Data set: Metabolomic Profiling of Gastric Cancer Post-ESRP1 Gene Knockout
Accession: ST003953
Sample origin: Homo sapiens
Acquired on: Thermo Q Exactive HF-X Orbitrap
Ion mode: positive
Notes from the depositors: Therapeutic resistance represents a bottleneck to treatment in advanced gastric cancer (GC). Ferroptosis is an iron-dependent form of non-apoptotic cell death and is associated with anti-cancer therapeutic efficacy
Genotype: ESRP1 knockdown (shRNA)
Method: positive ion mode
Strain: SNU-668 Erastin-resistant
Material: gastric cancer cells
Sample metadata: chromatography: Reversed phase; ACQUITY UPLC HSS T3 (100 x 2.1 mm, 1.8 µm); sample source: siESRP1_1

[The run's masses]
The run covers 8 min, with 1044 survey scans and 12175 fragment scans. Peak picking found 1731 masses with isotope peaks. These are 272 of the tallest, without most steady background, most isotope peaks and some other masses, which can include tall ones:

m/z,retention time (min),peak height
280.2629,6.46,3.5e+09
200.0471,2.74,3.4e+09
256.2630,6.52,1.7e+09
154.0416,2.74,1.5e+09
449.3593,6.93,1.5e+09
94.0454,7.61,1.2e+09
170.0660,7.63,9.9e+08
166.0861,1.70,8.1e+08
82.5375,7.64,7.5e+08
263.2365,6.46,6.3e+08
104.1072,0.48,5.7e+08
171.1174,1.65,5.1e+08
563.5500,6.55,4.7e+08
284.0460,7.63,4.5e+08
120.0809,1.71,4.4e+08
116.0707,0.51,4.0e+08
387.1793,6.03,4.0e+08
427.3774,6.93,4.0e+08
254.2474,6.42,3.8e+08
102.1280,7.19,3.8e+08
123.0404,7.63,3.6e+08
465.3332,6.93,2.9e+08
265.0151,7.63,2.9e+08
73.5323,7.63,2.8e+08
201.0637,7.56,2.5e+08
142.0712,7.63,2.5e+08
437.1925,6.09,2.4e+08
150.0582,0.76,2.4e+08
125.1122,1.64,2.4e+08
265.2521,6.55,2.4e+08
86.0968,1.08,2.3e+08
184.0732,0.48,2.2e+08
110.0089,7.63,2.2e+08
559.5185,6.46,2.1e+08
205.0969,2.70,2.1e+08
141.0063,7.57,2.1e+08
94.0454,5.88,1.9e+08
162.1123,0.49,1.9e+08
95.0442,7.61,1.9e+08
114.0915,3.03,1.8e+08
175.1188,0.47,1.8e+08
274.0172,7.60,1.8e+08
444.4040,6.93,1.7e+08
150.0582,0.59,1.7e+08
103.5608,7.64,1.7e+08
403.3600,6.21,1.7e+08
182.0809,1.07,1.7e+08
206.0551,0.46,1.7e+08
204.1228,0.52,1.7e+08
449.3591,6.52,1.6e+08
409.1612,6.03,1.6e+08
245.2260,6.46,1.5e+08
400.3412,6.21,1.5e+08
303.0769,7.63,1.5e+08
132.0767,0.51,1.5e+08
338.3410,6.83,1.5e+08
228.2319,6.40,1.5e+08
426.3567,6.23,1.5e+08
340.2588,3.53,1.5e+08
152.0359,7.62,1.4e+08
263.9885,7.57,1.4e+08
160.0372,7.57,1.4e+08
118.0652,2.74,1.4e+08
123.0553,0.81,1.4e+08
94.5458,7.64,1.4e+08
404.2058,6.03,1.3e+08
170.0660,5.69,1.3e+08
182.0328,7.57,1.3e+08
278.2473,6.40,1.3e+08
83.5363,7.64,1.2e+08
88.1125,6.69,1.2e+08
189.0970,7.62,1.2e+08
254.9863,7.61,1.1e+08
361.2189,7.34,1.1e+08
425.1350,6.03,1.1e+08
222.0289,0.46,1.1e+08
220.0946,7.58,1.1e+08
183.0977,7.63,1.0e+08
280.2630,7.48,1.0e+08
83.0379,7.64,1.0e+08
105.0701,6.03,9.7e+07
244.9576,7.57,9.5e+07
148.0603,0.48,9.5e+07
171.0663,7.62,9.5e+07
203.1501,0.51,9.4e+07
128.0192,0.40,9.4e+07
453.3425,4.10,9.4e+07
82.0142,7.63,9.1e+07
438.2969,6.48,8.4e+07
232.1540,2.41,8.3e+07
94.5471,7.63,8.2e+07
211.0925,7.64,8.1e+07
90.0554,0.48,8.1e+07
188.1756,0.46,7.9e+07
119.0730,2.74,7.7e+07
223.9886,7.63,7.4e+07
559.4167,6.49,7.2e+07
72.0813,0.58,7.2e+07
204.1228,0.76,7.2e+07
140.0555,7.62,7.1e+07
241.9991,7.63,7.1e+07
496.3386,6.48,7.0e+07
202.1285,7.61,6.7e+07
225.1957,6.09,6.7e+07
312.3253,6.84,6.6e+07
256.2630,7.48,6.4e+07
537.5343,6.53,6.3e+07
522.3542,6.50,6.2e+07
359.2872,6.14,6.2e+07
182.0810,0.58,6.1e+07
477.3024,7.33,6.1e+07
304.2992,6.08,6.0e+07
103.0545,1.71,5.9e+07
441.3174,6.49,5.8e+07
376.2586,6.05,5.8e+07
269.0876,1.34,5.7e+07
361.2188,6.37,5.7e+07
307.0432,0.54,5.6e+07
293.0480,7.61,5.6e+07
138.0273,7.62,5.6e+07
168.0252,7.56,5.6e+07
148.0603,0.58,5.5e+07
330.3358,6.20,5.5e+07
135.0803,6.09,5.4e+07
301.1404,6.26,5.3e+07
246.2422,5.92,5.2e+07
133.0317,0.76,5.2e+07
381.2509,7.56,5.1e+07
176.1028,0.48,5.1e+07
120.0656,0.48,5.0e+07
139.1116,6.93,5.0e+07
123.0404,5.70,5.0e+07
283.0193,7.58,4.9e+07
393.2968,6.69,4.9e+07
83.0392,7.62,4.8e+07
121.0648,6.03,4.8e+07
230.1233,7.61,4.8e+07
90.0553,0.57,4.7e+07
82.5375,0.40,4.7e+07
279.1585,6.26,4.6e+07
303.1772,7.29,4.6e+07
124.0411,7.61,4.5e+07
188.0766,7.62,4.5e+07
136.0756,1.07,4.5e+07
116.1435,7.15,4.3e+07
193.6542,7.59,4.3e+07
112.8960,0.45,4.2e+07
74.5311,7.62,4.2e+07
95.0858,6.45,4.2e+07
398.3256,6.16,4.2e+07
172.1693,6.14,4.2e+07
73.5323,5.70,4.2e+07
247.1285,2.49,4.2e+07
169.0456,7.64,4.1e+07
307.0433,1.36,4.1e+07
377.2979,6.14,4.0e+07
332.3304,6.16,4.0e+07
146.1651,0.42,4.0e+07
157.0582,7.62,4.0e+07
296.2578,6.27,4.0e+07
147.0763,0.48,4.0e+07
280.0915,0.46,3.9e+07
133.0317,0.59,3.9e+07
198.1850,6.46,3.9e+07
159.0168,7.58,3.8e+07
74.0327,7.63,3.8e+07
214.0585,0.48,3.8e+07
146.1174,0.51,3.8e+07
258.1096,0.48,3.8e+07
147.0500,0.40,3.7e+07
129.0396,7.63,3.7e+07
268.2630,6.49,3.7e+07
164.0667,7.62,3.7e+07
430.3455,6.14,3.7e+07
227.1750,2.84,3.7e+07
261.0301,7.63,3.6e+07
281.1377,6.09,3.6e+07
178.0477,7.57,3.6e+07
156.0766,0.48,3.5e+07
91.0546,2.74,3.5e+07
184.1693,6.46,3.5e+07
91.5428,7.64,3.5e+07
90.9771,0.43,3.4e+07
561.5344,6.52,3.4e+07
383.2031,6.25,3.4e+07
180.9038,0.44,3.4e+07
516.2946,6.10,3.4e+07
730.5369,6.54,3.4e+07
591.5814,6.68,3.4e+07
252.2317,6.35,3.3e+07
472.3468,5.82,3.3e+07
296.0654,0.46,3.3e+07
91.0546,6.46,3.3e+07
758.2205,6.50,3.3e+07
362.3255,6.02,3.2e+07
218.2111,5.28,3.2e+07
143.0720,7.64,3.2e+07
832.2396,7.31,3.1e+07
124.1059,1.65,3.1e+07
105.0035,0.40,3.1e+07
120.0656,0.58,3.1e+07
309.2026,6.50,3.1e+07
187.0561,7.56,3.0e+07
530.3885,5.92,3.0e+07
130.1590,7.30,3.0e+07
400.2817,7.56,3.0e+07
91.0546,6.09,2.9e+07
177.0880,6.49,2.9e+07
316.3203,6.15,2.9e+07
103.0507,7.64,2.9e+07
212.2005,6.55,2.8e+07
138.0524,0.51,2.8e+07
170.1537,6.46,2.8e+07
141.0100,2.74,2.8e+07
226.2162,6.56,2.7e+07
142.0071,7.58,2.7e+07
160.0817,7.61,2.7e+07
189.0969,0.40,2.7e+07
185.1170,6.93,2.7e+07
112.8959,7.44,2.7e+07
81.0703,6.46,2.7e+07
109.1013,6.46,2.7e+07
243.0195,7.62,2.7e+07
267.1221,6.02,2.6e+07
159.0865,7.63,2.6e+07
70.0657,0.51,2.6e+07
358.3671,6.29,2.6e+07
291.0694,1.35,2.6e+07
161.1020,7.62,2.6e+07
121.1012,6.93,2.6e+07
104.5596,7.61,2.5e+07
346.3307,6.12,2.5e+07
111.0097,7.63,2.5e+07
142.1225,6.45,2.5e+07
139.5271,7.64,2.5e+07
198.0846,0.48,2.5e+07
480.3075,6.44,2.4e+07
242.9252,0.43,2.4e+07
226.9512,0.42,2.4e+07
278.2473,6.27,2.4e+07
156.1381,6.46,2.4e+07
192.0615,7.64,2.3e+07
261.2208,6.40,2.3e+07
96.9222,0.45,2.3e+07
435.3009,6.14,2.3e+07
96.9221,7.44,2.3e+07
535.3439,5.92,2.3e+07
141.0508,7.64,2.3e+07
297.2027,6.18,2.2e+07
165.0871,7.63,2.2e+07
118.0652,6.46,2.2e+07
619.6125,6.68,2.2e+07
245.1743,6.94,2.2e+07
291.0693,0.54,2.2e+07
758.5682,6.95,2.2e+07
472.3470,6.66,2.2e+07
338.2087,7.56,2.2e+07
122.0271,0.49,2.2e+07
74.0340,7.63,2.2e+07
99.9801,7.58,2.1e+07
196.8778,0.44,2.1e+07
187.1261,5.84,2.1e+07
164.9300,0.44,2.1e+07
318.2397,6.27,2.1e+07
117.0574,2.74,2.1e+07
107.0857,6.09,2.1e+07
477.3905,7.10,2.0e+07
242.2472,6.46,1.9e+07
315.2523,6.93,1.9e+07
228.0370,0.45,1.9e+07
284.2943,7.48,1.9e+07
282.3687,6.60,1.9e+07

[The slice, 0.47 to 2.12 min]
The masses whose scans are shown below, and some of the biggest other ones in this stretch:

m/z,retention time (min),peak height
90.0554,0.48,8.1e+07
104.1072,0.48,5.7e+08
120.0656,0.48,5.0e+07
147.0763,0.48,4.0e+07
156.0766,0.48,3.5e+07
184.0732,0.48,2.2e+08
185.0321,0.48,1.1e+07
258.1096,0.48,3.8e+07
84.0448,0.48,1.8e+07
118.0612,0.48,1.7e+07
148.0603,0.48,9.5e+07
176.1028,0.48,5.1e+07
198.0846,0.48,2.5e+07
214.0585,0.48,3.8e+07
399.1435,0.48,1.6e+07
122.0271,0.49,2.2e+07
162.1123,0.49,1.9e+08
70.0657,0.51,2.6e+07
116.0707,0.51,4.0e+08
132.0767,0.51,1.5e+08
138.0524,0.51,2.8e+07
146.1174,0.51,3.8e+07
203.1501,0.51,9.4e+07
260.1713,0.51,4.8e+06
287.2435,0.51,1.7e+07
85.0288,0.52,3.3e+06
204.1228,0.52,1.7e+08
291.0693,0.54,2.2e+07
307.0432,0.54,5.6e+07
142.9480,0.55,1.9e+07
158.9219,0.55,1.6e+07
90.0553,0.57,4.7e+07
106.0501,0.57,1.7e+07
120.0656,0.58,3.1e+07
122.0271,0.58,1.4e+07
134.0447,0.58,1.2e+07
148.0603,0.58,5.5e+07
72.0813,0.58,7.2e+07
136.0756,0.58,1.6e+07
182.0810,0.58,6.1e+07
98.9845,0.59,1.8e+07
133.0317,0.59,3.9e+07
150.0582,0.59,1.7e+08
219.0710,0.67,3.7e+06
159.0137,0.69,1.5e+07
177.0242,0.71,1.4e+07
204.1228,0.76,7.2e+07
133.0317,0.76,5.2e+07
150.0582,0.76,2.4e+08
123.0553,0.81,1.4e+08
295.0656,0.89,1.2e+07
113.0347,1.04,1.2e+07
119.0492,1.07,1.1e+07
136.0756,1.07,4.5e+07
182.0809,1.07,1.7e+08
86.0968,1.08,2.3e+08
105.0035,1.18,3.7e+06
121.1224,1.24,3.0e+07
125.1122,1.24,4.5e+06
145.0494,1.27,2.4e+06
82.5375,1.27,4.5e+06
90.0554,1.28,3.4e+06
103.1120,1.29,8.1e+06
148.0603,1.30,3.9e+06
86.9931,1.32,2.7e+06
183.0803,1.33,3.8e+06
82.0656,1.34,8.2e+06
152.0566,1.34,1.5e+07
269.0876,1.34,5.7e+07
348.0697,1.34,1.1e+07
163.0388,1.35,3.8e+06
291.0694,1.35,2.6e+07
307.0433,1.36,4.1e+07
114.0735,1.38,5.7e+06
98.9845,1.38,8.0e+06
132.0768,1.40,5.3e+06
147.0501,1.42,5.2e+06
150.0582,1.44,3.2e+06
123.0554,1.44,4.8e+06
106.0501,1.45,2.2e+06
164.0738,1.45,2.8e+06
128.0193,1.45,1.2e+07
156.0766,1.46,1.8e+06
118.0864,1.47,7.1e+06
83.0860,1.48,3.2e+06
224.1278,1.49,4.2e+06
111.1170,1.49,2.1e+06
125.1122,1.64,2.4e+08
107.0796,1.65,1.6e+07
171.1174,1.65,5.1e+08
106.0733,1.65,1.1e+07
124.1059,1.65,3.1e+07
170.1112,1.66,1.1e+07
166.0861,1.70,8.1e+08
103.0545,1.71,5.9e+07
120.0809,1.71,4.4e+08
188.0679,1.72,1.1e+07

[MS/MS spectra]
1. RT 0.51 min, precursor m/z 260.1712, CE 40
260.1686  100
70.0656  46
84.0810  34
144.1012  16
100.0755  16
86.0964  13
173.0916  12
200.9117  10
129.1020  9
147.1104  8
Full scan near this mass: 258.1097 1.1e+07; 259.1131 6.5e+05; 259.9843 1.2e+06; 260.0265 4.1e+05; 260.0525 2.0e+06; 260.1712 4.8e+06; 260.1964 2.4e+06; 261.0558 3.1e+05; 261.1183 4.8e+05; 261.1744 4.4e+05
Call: Low-mass fragments fit 173.0916 C7H13N2O3+, 100.0755 C5H10NO+. Tentative formulas, best first: C10H22N5O3+, score 0.23. The spectrum may be mixed.

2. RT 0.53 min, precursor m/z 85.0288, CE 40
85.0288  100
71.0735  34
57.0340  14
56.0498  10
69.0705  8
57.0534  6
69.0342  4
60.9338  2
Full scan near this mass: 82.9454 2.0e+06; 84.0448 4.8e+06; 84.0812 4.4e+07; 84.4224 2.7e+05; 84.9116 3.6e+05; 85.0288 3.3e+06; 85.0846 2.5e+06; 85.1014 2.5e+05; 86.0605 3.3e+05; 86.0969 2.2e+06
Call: Losses from the precursor: CO to 57.0340. Low-mass fragments fit 57.0340 C3H5O+. The spectrum may be mixed.

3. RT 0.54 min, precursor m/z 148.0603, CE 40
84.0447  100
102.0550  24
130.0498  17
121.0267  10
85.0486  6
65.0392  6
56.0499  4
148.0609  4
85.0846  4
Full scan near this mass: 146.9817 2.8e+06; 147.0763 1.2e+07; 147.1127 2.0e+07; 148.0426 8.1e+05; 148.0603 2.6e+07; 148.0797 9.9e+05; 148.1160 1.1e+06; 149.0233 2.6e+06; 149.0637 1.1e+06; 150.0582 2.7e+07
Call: Level 2: glutamic acid | C5H9NO4 | [M+H]+ | NC(CCC(=O)O)C(=O)O

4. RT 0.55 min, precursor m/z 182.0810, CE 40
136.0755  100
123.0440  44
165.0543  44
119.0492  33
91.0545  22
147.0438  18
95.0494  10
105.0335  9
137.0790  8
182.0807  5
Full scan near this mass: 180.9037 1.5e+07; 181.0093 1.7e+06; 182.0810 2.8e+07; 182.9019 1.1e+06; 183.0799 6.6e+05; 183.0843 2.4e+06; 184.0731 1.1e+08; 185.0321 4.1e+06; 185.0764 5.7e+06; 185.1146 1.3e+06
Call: Ion formula C9H12NO3+; adduct and structure open. (p = 1.00) Class: Carboxylic acids and derivatives.

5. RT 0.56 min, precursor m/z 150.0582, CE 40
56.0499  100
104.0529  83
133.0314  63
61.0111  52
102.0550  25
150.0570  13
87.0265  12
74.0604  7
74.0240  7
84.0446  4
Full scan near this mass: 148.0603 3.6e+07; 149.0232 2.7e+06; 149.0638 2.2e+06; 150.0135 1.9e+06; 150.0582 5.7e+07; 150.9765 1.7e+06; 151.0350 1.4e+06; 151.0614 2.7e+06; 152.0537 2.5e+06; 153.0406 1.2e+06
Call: Neutral formula C5H11NO2S ([M+H]+); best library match Methionine, SMILES O=C(O)C(N)CCSC.

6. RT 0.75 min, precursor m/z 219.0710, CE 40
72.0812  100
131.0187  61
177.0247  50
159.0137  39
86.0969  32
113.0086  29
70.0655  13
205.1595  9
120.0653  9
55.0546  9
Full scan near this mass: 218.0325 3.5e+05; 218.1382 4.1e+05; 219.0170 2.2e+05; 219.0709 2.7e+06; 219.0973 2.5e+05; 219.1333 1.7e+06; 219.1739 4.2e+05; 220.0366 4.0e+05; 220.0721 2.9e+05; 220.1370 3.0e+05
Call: Losses from the precursor: C3H6 to 177.0247. Low-mass fragments fit 120.0653 C4H10NO3+. The spectrum may be mixed.

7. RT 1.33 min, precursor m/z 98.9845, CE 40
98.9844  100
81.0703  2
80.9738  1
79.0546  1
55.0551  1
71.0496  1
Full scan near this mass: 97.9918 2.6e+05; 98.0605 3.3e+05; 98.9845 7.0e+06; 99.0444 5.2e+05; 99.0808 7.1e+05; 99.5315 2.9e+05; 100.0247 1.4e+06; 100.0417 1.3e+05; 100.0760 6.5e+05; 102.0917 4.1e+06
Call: Losses from the precursor: H2O to 80.9738.

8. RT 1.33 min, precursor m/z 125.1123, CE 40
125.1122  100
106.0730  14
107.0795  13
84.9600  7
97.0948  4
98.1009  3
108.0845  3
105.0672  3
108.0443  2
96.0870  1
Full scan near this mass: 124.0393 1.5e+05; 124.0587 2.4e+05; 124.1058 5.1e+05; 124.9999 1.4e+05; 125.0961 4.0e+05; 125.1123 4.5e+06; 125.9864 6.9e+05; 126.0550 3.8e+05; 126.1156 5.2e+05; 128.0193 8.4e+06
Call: Losses from the precursor: HCN to 98.1009.

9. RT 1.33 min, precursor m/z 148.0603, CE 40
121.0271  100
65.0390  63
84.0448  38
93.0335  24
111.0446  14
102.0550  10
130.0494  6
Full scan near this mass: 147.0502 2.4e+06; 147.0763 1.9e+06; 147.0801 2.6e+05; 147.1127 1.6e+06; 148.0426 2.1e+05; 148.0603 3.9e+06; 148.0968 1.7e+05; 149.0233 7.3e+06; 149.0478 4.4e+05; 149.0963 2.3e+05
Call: Losses from the precursor: CH2O2 + H2O to 84.0448. Ion formula C5H10NO4+; adduct and structure open. Much of the strong signal is not assigned to this ion.

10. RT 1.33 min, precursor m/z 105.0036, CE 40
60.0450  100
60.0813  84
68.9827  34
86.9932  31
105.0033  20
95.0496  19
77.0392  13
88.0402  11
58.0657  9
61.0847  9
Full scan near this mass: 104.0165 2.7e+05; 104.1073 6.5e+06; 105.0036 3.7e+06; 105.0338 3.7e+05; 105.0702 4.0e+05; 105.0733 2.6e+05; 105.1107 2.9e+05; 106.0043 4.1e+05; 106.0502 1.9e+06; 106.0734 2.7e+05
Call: Losses from the precursor: H2O to 86.9932, 2 H2O to 68.9827.

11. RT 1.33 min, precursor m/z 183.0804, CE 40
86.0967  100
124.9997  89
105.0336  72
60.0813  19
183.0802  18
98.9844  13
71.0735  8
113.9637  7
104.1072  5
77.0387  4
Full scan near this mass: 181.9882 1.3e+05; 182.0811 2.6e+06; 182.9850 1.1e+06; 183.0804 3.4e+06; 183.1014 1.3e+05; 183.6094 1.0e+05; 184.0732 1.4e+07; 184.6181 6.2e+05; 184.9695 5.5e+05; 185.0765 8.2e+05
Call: Losses from the precursor: C6H6 to 105.0336. Low-mass fragments fit 104.1072 C5H14NO+, 86.0967 C5H12N+, 60.0813 C3H10N+.

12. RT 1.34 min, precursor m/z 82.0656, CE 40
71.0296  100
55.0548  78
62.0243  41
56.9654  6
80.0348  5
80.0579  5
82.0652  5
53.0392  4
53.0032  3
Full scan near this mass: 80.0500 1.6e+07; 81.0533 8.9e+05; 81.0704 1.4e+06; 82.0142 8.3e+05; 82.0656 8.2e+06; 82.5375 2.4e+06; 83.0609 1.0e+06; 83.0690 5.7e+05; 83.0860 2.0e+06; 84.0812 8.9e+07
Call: Losses from the precursor: HCN to 55.0548. Low-mass fragments fit 55.0548 C4H7+.

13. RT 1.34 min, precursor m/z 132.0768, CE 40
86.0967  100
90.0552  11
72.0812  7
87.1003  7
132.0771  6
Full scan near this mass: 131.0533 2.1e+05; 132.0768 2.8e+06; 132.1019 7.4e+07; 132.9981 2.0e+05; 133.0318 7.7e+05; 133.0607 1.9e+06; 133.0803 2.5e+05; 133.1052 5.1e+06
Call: Ion formula C4H10N3O2+; adduct and structure open. Much of the strong signal is not assigned to this ion. The spectrum may be mixed.

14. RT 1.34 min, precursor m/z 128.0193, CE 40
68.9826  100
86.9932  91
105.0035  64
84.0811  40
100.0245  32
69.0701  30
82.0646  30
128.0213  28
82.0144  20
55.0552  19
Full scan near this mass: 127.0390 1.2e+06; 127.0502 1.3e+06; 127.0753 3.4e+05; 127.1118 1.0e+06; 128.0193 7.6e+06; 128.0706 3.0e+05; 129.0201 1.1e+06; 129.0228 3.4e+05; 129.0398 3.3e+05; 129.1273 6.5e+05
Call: Probably not a sample metabolite as such: magnesium adduct ion, MgC3H6NO3+. (p = 0.62)

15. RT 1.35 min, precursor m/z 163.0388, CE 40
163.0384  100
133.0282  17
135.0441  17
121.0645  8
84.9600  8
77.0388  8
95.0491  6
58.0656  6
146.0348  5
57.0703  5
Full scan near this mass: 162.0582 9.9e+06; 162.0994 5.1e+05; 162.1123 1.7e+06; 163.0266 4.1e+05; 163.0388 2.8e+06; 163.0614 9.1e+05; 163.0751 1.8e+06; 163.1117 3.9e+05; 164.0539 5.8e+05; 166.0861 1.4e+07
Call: Losses from the precursor: CO to 135.0441, CH2O to 133.0282, C3H2O3 to 77.0388. Low-mass fragments fit 77.0388 C6H5+, 58.0656 C3H8N+. The spectrum may be mixed.

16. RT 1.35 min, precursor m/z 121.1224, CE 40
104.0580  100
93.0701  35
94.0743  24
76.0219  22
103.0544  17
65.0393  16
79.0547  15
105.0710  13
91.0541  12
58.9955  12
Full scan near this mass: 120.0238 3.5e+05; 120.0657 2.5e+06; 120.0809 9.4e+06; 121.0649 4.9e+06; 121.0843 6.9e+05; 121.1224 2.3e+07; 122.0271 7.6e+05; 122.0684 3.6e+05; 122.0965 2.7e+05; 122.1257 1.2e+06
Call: Not annotated.

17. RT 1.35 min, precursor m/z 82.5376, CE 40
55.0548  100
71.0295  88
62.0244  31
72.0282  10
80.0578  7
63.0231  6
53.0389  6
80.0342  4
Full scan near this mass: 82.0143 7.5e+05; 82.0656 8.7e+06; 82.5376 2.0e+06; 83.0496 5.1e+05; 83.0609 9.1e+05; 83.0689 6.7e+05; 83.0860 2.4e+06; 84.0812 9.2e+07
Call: Not annotated. The spectrum may be mixed.

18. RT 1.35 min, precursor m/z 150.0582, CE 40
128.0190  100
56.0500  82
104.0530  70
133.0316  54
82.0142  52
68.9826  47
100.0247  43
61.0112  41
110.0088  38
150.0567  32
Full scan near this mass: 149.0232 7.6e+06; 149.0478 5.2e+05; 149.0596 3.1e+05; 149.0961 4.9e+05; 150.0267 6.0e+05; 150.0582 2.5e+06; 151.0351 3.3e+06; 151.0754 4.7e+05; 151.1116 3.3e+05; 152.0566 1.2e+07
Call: Losses from the precursor: NH3 to 133.0316, CH2O2 to 104.0530. Ion formula C5H12NO2S+; adduct and structure open.

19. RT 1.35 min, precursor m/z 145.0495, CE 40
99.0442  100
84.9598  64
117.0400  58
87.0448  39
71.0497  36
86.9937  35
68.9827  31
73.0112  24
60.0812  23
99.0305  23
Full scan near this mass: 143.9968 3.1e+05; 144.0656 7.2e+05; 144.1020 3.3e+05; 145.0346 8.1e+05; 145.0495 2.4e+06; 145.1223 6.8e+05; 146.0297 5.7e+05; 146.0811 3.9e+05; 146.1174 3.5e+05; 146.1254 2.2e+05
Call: Losses from the precursor: CH2O2 to 99.0442, C2H2O3 to 71.0497. Ion formula C6H9O4+; adduct and structure open. Much of the strong signal is not assigned to this ion.

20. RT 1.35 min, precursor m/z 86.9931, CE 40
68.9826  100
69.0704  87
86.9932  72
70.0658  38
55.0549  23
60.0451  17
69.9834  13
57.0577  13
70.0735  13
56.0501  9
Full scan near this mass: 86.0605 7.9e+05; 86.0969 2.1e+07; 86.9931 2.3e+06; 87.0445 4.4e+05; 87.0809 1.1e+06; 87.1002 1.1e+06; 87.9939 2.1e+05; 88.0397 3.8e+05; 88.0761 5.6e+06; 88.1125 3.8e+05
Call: Losses from the precursor: H2O to 68.9826. The spectrum may be mixed.

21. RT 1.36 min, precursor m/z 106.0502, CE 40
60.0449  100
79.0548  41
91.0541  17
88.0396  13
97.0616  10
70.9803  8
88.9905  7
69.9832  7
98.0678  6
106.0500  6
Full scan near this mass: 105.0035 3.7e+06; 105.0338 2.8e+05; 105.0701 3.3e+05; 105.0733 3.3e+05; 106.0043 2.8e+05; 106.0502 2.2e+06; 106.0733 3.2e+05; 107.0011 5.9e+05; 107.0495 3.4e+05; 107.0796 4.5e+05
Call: Losses from the precursor: H2O to 88.0396, CH2O2 to 60.0449. [M+H]+ of C3H7NO3, probably SERINE, NC(CO)C(=O)O. (p = 0.78). Class: Carboxylic acids and derivatives. A better scan would help confirm this.
Possible structures for C3H7NO3 [M+H]+ (probability):
  SERINE, NC(CO)C(=O)O: 0.78
  other: 0.22

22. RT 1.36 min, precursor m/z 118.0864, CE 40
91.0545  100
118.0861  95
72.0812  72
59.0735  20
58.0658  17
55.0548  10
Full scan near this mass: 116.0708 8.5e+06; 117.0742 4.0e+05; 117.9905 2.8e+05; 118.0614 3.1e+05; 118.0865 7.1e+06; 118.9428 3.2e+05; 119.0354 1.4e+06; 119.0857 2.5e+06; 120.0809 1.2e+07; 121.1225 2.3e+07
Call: Losses from the precursor: CH2O2 to 72.0812, C2H4O2 to 58.0658. Ion formula C5H12NO2+; adduct and structure open. (p = 1.00)

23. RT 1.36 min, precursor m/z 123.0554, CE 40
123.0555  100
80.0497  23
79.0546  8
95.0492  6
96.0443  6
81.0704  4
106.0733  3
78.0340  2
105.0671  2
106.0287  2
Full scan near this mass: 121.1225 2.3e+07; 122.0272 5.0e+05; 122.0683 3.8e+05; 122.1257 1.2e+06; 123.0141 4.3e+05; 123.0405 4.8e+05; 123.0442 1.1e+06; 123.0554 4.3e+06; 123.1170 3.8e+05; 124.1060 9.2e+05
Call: Losses from the precursor: HCN to 96.0443, HNCO to 80.0497. Tentatively Nicotinamide, NC(=O)c1cccnc1 (C6H6N2O, [M+H]+). (p = 0.68). Class: Pyridines and derivatives.
Possible structures for C6H6N2O [M+H]+ (probability):
  Nicotinamide, NC(=O)c1cccnc1: 0.68
  other: 0.32

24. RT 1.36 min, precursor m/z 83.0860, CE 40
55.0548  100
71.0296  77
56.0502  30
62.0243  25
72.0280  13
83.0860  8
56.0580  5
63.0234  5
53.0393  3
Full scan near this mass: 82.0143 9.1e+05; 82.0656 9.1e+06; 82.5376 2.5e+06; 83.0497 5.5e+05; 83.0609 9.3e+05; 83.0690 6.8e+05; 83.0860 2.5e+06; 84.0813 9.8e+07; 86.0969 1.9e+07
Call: Losses from the precursor: C2H4 to 55.0548. Low-mass fragments fit 55.0548 C4H7+. The spectrum may be mixed.

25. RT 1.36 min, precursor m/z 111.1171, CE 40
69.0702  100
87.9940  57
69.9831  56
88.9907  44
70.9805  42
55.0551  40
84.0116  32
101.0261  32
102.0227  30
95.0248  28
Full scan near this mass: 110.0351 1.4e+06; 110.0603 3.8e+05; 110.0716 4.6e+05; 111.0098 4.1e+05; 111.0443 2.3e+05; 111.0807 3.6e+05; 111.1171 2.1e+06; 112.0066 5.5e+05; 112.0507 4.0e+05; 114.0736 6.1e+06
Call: Losses from the precursor: C3H6 to 69.0702, C4H8 to 55.0551. Low-mass fragments fit 69.0702 C5H9+.

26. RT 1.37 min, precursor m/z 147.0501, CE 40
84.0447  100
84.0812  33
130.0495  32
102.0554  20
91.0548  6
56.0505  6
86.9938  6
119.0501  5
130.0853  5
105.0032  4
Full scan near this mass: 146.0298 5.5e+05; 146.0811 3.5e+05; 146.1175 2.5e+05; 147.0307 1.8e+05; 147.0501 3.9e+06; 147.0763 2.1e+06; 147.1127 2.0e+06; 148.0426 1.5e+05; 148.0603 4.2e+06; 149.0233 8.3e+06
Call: No confident match or formula. The spectrum may be mixed.

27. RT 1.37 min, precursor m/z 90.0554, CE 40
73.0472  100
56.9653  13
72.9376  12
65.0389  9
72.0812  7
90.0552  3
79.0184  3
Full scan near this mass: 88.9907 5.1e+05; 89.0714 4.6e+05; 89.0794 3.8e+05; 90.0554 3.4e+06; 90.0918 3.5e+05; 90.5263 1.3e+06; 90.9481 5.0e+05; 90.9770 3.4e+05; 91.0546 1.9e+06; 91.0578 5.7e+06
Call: Likely siloxane background ion. (p = 0.95)

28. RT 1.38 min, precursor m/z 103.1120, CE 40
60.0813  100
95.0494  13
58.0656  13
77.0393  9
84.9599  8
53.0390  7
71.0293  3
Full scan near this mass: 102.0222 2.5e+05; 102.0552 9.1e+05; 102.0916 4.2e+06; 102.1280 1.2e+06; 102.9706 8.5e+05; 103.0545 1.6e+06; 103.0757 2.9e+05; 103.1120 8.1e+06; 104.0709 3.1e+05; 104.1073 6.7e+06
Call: Tentative composition C6H15O+. Another ion of the same compound would help confirm this. Much of the strong signal is not assigned to this ion.

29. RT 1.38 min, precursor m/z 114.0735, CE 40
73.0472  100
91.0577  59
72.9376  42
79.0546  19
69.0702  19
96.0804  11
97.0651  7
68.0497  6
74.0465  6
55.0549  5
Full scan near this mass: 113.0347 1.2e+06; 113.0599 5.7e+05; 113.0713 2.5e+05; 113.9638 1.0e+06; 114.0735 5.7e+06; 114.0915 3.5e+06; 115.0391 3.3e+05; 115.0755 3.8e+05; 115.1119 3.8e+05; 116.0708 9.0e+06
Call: Not annotated.

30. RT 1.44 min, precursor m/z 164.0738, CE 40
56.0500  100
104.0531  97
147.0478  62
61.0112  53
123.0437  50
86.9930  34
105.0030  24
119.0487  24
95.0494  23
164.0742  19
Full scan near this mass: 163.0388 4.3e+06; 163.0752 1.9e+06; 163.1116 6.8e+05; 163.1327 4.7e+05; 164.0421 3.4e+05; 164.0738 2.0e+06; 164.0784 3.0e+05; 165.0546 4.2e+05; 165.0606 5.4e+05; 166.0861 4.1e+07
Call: Tentative: Methionine methyl ester (C6H13NO2S, [M+H]+), S(C)CCC(N)C(=O)OC, or a close isomer. Compound class: Carboxylic acids and derivatives.

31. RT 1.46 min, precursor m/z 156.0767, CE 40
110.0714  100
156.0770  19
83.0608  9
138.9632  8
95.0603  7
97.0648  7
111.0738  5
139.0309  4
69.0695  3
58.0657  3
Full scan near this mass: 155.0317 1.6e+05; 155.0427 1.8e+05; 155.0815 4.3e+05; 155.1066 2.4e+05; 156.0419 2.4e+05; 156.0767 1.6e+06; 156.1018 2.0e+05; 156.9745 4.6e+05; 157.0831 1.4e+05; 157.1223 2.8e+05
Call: [M+H]+, C6H9N3O2, NC(Cc1cnc[nH]1)C(=O)O, histidine [level 2]. Class: Carboxylic acids and derivatives.

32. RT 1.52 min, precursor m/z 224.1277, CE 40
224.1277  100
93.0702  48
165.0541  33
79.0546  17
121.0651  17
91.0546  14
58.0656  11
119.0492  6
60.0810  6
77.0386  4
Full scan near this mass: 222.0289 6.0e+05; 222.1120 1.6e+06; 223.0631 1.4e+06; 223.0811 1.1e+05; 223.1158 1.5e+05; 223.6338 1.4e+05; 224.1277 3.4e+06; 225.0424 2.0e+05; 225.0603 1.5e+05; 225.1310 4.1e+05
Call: Ion formula C12H18NO3+; adduct and structure open. (p = 1.00).
Possible structures for C12H18NO3 [M]+ (probability):
  tyrosine betaine, C[N+](C)(C)C(Cc1ccc(O)cc1)C(=O)O: 0.10
  C[N+](C)(C)CC(OC(=O)O)c1ccccc1 (in silico): 0.05
  other: 0.85

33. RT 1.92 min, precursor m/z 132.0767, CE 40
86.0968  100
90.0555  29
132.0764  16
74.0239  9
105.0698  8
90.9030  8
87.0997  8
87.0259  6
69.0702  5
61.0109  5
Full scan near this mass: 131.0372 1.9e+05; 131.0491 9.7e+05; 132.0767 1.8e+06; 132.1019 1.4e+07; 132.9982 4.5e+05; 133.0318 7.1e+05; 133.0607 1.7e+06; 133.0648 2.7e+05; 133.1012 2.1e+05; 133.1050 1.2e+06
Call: Ion formula C4H10N3O2+; adduct and structure open. Much of the strong signal is not assigned to this ion. The spectrum may be mixed.

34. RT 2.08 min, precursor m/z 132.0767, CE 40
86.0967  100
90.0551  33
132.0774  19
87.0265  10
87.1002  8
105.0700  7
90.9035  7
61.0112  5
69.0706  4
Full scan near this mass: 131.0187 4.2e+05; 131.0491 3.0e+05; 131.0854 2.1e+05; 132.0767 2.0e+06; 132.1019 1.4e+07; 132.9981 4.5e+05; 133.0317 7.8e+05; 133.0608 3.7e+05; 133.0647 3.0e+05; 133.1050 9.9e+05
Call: Ion formula C4H10N3O2+; adduct and structure open. Much of the strong signal is not assigned to this ion. The spectrum may be mixed.

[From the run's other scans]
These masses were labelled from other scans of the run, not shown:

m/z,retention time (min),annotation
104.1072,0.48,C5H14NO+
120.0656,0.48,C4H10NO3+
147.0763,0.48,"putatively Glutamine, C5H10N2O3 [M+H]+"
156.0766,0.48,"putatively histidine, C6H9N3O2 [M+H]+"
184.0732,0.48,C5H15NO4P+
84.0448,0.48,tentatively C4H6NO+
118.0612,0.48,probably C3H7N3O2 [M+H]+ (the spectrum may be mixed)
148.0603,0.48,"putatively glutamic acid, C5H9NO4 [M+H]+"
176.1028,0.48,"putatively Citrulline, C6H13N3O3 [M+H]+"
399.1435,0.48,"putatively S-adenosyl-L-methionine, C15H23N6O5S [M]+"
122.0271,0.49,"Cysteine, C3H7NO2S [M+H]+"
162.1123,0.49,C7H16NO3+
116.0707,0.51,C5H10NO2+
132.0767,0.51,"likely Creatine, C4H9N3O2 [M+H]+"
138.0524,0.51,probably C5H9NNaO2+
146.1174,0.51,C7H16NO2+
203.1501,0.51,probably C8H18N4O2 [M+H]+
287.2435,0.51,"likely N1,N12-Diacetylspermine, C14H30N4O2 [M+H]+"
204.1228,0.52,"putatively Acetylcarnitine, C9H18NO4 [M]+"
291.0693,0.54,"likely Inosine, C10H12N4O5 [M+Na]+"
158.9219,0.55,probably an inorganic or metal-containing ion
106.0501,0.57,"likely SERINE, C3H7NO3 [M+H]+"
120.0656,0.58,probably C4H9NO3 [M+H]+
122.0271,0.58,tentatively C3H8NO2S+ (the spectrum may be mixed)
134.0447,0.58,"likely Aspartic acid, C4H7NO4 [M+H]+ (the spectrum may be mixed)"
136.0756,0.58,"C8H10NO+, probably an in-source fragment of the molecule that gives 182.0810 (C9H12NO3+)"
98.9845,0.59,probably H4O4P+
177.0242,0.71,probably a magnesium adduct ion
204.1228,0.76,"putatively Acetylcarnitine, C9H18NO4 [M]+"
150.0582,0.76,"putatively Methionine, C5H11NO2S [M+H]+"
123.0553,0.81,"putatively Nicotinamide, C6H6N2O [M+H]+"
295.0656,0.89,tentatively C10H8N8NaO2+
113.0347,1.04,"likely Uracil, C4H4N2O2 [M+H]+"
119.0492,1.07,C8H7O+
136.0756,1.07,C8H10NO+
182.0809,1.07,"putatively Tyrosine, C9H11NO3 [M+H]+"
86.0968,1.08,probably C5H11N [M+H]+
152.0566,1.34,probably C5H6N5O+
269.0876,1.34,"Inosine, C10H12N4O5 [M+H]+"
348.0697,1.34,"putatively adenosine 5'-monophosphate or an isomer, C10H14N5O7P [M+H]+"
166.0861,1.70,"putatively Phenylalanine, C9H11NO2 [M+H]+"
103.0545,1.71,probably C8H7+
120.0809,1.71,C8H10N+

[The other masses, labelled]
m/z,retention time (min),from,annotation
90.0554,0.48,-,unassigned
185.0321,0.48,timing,probably [M+K]+ of the molecule that gives 147.0763 (putatively Glutamine)
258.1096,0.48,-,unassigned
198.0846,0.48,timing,probably [M+Na]+ of the molecule that gives 176.1028 (putatively Citrulline)
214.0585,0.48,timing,probably [M+K]+ of the molecule that gives 176.1028 (putatively Citrulline)
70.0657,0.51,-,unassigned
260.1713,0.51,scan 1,unassigned
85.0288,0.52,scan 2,unassigned
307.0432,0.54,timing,probably [M+K]+ of the molecule that gives 291.0693 (likely Inosine)
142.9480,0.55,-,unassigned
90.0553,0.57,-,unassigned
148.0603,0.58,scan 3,"putatively glutamic acid, C5H9NO4 [M+H]+"
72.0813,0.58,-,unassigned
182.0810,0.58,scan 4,C9H12NO3+
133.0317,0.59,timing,probably [M+H-NH3]+ of the molecule that gives 150.0582 (putatively Methionine)
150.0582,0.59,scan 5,"putatively Methionine, C5H11NO2S [M+H]+"
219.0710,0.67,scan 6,unassigned
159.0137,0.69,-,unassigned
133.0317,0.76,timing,probably [M+H-NH3]+ of the molecule that gives 150.0582 (putatively Methionine)
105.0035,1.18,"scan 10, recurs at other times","unassigned (perhaps background, or a peak's tail)"
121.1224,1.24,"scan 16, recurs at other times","unassigned (perhaps background, or a peak's tail)"
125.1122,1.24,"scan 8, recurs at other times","unassigned (perhaps background, or a peak's tail)"
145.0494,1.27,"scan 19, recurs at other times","probably C6H9O4+ (the spectrum may be mixed) (perhaps background, or a peak's tail)"
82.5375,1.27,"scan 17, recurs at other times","unassigned (perhaps background, or a peak's tail)"
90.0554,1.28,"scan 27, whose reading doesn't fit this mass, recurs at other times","unassigned (perhaps background, or a peak's tail)"
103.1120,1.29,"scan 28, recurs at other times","tentatively C6H15O+ (the spectrum may be mixed) (perhaps background, or a peak's tail)"
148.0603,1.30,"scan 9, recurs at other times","probably C5H10NO4+ (the spectrum may be mixed) (perhaps background, or a peak's tail)"
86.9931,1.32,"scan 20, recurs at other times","unassigned (perhaps background, or a peak's tail)"
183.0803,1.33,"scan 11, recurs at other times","unassigned (perhaps background, or a peak's tail)"
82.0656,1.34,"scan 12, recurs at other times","unassigned (perhaps background, or a peak's tail)"
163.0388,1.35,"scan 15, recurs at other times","unassigned (perhaps background, or a peak's tail)"
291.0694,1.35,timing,probably [M+Na]+ of the molecule that gives 269.0876 (Inosine)
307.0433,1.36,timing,probably [M+K]+ of the molecule that gives 269.0876 (Inosine)
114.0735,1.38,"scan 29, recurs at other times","unassigned (perhaps background, or a peak's tail)"
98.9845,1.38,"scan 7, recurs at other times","unassigned (perhaps background, or a peak's tail)"
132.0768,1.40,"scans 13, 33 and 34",probably C4H10N3O2+ (the spectrum may be mixed)
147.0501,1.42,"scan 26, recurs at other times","unassigned (perhaps background, or a peak's tail)"
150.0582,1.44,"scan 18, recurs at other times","probably C5H12NO2S+ (perhaps background, or a peak's tail)"
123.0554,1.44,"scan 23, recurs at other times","tentatively Nicotinamide, C6H6N2O [M+H]+ (perhaps background, or a peak's tail)"
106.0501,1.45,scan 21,"likely SERINE, C3H7NO3 [M+H]+"
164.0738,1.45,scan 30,"tentatively Methionine methyl ester or an isomer, C6H13NO2S [M+H]+"
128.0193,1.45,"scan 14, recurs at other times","probably a magnesium adduct ion (perhaps background, or a peak's tail)"
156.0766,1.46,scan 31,"putatively histidine, C6H9N3O2 [M+H]+"
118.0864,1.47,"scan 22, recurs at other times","C5H12NO2+ (perhaps background, or a peak's tail)"
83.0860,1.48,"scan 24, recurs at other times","unassigned (perhaps background, or a peak's tail)"
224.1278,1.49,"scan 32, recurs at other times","C12H18NO3+ (perhaps background, or a peak's tail)"
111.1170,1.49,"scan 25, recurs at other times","unassigned (perhaps background, or a peak's tail)"
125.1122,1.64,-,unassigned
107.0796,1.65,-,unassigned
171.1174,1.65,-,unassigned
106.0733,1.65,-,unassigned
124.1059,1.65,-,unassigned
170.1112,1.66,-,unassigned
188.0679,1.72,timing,probably [M+Na]+ of the molecule that gives 166.0861 (putatively Phenylalanine)

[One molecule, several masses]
- At 0.48 min, 2 masses probably come from one molecule, putatively Glutamine (C5H10N2O3): 147.0763 [M+H]+ and 185.0321 [M+K]+.
- At 0.48 min, 3 masses probably come from one molecule, putatively Citrulline (C6H13N3O3): 176.1028 [M+H]+, 198.0846 [M+Na]+ and 214.0585 [M+K]+.
- At 0.54 min, 2 masses probably come from one molecule, likely Inosine (C10H12N4O5): 291.0693 [M+Na]+ and 307.0432 [M+K]+.
- At 0.59 min, 2 masses probably come from one molecule, putatively Methionine (C5H11NO2S): 150.0582 [M+H]+ and 133.0317 [M+H-NH3]+.
- At 0.76 min, 2 masses probably come from one molecule, putatively Methionine (C5H11NO2S): 150.0582 [M+H]+ and 133.0317 [M+H-NH3]+.
- At 1.34 min, 3 masses probably come from one molecule, Inosine (C10H12N4O5): 269.0876 [M+H]+, 291.0694 [M+Na]+ and 307.0433 [M+K]+.
- At 1.70 min, 2 masses probably come from one molecule, putatively Phenylalanine (C9H11NO2): 166.0861 [M+H]+ and 188.0679 [M+Na]+.